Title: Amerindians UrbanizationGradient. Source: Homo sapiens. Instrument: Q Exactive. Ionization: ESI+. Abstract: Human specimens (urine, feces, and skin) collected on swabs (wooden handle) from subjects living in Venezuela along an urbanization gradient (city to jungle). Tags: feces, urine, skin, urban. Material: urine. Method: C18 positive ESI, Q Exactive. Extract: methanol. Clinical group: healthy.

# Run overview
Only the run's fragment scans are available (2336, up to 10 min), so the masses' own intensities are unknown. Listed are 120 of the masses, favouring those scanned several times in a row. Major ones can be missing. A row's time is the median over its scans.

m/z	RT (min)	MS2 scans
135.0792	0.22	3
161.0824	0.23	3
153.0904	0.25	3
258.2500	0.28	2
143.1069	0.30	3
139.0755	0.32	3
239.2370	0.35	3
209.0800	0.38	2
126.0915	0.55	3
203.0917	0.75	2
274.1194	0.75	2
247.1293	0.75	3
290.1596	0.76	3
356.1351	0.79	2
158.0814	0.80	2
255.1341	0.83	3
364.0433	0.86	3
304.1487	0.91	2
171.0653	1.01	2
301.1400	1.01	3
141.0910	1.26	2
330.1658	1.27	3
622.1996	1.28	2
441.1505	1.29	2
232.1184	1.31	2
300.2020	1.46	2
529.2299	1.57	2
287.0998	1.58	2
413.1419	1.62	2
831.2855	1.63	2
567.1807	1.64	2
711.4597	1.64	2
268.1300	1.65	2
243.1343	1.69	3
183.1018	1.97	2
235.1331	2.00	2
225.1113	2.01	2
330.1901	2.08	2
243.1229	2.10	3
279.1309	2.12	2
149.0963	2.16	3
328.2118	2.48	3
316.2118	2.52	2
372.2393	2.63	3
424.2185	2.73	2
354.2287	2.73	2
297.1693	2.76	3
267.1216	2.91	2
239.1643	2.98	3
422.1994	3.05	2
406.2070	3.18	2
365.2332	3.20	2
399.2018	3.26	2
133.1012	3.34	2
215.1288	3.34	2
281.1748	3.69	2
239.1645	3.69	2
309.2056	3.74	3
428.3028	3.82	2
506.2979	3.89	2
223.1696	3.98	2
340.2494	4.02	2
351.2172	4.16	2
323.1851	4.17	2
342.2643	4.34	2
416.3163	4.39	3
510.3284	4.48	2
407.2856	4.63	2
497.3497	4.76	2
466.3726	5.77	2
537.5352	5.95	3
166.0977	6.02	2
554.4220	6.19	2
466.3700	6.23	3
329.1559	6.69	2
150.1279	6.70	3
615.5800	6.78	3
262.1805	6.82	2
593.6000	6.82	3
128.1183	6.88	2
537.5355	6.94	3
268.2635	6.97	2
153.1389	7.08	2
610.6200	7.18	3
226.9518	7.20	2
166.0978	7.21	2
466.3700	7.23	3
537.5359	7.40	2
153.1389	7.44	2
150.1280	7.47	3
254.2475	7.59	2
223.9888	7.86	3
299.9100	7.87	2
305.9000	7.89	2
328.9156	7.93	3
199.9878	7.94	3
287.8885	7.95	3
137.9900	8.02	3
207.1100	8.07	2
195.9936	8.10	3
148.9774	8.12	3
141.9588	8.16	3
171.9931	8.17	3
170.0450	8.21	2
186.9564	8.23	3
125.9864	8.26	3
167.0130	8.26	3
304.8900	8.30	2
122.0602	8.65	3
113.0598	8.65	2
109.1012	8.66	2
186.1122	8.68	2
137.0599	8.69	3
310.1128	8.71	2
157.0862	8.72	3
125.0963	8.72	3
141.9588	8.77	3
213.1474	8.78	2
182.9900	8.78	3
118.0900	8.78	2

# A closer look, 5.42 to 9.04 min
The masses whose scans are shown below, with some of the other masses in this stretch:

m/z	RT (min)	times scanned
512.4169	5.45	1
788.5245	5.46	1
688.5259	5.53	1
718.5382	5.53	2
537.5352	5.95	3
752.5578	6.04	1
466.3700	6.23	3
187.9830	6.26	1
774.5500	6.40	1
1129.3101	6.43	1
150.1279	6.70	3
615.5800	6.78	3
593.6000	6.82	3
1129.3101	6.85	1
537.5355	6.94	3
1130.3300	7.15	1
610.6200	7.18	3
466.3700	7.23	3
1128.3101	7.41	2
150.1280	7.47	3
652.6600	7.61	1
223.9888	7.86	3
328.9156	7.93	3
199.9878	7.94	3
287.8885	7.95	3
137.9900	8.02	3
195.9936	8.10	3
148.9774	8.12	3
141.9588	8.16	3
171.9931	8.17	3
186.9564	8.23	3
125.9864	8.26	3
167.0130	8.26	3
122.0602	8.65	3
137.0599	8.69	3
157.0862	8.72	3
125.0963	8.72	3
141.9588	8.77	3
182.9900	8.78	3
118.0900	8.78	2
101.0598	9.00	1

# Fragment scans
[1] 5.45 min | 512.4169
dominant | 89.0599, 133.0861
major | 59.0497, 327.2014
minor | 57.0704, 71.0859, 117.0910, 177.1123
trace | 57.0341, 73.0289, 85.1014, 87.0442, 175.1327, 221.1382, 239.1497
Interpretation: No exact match. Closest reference: Polidocanol, CCCCCCCCCCCCOCCOCCOCCOCCOCCOCCOCCOCCOCCO ([M+NH4]+ 600.4681), shifted by -88.0524 (-C4H8O2). So [M+NH4]+ of C26H54O8. Treat the relationship as a lead only.
Fragment ions: 57.0704: C4H9+; 71.0859: C5H11+; 85.1014: C6H13+; 87.0442: C4H7O2+; 89.0599: C4H9O2+; 117.0910: C6H13O2+; 133.0861: C6H13O3+; 177.1123: C8H17O4+; 221.1382: C10H21O5+; 239.1497: C10H23O6+; 327.2014: C14H31O8+

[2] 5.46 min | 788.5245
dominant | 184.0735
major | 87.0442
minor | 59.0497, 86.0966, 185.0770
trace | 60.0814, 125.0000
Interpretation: The ion is best explained as C45H75NO8P+.
Fragment ions: 59.0497: C3H7O+; 86.0966: C5H12N+; 87.0442: C4H7O2+; 125.0000: C2H6O4P+; 184.0735: C5H15NO4P+

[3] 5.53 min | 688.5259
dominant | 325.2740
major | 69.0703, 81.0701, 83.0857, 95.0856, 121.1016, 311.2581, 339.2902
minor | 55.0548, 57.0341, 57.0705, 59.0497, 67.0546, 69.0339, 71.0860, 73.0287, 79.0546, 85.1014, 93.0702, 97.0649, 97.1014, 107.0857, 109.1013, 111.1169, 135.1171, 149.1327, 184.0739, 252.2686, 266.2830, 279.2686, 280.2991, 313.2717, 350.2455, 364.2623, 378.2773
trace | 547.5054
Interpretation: Composition C38H75NO7P+; not identified further. Likely class: Glycerophospholipids.
Fragment ions: 55.0548: C4H7+; 57.0341: C3H5O+; 57.0705: C4H9+; 59.0497: C3H7O+; 67.0546: C5H7+; 69.0339: C4H5O+; 69.0703: C5H9+; 71.0860: C5H11+; 73.0287: C3H5O2+; 79.0546: C6H7+; 81.0701: C6H9+; 83.0857: C6H11+; 85.1014: C6H13+; 93.0702: C7H9+; 95.0856: C7H11+; 97.0649: C6H9O+; 97.1014: C7H13+; 107.0857: C8H11+; 109.1013: C8H13+; 111.1169: C8H15+; 121.1016: C9H13+; 135.1171: C10H15+; 149.1327: C11H17+; 184.0739: C5H15NO4P+; 252.2686: C17H34N+; 279.2686: C19H35O+; 280.2991: C19H38N+; 311.2581: C19H35O3+; 325.2740: C20H37O3+; 339.2902: C21H39O3+; 350.2455: C17H37NO4P+; 378.2773: C19H41NO4P+

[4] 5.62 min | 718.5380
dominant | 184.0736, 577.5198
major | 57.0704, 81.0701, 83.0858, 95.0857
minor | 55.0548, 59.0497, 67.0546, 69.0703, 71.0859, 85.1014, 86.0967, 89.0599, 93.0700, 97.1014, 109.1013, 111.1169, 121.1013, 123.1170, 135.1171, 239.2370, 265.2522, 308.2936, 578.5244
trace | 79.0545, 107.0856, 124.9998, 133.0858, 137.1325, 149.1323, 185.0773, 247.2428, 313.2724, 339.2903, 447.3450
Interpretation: Composition C39H77NO8P+; not identified further. Likely class: Glycerophospholipids.
Fragment ions: 55.0548: C4H7+; 57.0704: C4H9+; 59.0497: C3H7O+; 67.0546: C5H7+; 69.0703: C5H9+; 71.0859: C5H11+; 81.0701: C6H9+; 83.0858: C6H11+; 85.1014: C6H13+; 86.0967: C5H12N+; 93.0700: C7H9+; 95.0857: C7H11+; 97.1014: C7H13+; 107.0856: C8H11+; 109.1013: C8H13+; 111.1169: C8H15+; 121.1013: C9H13+; 123.1170: C9H15+; 135.1171: C10H15+; 137.1325: C10H17+; 149.1323: C11H17+; 184.0736: C5H15NO4P+; 239.2370: C16H31O+; 265.2522: C18H33O+; 308.2936: C20H38NO+; 577.5198: C37H69O4+

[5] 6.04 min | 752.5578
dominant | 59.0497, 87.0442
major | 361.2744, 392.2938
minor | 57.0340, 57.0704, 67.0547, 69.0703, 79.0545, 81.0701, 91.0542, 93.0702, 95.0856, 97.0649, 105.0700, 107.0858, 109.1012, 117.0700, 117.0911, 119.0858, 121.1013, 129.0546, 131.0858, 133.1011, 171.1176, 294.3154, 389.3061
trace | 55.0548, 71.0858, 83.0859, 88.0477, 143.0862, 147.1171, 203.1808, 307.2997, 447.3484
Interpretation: Composition C43H79NO7P+; not identified further. Likely class: Glycerophospholipids.
Fragment ions: 55.0548: C4H7+; 57.0340: C3H5O+; 57.0704: C4H9+; 59.0497: C3H7O+; 67.0547: C5H7+; 69.0703: C5H9+; 79.0545: C6H7+; 81.0701: C6H9+; 83.0859: C6H11+; 87.0442: C4H7O2+; 91.0542: C7H7+; 93.0702: C7H9+; 95.0856: C7H11+; 97.0649: C6H9O+; 105.0700: C8H9+; 107.0858: C8H11+; 109.1012: C8H13+; 117.0700: C9H9+; 117.0911: C6H13O2+; 119.0858: C9H11+; 121.1013: C9H13+; 129.0546: C6H9O3+; 131.0858: C10H11+; 133.1011: C10H13+; 143.0862: C11H11+; 171.1176: C13H15+; 203.1808: C15H23+; 294.3154: C20H40N+; 361.2744: C23H37O3+; 389.3061: C25H41O3+

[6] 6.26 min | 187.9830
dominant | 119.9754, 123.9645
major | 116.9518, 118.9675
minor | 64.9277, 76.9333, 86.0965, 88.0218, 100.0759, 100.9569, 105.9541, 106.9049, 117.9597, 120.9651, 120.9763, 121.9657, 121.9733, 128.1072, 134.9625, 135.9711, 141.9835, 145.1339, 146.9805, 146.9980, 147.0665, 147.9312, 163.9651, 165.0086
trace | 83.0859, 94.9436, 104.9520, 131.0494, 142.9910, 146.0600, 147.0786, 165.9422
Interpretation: Reads as inorganic or metal-containing ion.

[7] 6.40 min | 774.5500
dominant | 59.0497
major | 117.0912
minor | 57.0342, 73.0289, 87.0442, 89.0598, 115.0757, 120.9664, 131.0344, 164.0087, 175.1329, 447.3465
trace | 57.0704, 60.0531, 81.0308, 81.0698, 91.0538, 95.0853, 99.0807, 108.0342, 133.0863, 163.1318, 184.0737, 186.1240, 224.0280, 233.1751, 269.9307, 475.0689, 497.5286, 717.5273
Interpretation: Small ions: 115.0757 C6H11O2+, 89.0598 C4H9O2+, 87.0442 C4H7O2+, 73.0289 C3H5O2+, 59.0497 C3H7O+, 57.0342 C3H5O+.

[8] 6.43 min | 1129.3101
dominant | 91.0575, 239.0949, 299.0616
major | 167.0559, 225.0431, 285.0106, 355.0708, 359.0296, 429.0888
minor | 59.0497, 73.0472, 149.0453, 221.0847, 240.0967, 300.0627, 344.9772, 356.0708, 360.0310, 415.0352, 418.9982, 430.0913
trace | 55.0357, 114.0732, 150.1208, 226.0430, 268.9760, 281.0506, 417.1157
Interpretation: Reads as siloxane background ion.

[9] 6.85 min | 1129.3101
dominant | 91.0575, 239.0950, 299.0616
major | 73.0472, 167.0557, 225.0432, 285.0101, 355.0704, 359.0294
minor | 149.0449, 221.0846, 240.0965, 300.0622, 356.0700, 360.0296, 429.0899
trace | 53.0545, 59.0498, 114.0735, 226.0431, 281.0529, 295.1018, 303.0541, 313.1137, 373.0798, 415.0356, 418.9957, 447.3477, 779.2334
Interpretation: Reads as siloxane background ion.

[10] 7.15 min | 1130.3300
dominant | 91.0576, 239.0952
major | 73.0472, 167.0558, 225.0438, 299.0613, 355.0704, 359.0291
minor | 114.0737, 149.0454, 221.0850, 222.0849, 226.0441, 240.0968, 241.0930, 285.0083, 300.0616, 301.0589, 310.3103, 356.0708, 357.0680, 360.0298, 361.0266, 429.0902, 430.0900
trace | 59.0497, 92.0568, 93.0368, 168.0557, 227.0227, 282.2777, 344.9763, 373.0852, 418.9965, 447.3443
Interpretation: Reads as siloxane background ion.

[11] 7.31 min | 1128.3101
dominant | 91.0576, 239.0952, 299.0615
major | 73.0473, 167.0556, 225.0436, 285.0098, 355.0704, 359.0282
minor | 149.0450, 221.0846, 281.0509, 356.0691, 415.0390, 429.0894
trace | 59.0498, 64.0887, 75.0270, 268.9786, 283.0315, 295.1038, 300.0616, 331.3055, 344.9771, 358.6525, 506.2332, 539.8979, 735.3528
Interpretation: Reads as siloxane background ion.

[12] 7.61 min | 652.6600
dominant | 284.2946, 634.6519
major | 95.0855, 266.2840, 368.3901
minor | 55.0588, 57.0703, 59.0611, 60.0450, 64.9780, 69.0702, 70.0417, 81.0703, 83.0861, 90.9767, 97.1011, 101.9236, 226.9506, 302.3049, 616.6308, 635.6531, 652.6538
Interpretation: C42H86NO3+; most likely C42H85NO3 as [M+H]+. No structure assigned. Likely class: Sphingolipids.
Fragment ions: 57.0703: C4H9+; 60.0450: C2H6NO+; 69.0702: C5H9+; 81.0703: C6H9+; 83.0861: C6H11+; 95.0855: C7H11+; 97.1011: C7H13+; 266.2840: C18H36N+; 284.2946: C18H38NO+; 302.3049: C18H40NO2+; 368.3901: C24H50NO+; 634.6519: C42H84NO2+ (loss of H2O); 652.6538: precursor

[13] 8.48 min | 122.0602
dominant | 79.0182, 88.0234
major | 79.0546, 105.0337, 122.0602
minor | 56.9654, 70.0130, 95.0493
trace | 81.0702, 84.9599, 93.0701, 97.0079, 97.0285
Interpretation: Composition C7H8NO+; not identified further. Likely class: Benzene and substituted derivatives. This scan alone may not settle the call.
Fragment ions: 79.0182: C5H3O+ (loss of C2H5N); 79.0546: C6H7+ (loss of HNCO); 95.0493: C6H7O+ (loss of HCN); 105.0337: C7H5O+ (loss of NH3); 122.0602: precursor

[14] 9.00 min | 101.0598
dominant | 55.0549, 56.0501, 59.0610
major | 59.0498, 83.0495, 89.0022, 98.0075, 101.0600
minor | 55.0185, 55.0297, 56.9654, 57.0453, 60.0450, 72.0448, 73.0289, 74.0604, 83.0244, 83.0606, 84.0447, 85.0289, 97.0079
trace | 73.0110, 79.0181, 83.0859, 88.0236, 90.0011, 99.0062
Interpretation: C5H9O2+; most likely C5H8O2 as [M+H]+. No structure assigned. Some main peaks are unassigned, so the spectrum may be mixed.

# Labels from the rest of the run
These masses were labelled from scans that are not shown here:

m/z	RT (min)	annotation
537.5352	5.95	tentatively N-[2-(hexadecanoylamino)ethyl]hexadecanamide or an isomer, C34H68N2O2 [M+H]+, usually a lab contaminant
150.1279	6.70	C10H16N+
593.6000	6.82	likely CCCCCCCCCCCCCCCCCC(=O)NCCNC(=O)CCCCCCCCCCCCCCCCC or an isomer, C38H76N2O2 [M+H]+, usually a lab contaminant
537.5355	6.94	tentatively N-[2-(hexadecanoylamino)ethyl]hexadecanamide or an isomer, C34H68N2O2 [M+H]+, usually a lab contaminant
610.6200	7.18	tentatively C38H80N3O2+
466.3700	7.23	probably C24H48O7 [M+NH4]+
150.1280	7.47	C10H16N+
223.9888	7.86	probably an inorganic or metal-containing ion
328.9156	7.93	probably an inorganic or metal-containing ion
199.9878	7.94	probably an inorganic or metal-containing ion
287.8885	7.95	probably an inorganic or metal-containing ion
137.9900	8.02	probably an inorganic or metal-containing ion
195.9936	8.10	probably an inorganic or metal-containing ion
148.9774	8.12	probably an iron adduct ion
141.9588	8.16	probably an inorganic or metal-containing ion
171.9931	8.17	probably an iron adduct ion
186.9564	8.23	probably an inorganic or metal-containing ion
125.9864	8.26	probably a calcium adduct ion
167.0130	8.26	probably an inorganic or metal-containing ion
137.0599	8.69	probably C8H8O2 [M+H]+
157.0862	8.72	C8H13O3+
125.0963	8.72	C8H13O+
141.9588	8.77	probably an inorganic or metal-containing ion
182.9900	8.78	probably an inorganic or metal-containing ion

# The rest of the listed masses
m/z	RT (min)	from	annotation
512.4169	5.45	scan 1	probably C26H54O8 [M+NH4]+, in a PEG-type series, so probably a contaminant
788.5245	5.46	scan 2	C45H75NO8P+
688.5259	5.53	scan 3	C38H75NO7P+
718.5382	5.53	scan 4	C39H77NO8P+
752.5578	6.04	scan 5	C43H79NO7P+
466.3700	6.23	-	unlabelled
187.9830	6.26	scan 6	probably an inorganic or metal-containing ion
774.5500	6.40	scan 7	unlabelled
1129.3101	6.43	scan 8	probably a siloxane background ion
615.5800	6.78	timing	probably [M+Na]+ of the molecule that gives 593.6000 (C38H76N2O2), usually a lab contaminant
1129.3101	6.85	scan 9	probably a siloxane background ion
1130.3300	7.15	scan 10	probably a siloxane background ion
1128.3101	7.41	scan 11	probably a siloxane background ion
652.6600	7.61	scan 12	probably C42H85NO3 [M+H]+
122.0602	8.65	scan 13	probably C7H8NO+
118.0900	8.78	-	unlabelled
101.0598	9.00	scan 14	probably C5H8O2 [M+H]+ (the spectrum may be mixed)

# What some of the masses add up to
- At 6.82 min, 2 masses probably come from one molecule, likely CCCCCCCCCCCCCCCCCC(=O)NCCNC(=O)CCCCCCCCCCCCCCCCC or an isomer (C38H76N2O2), usually a lab contaminant: 593.6000 [M+H]+ and 615.5800 [M+Na]+.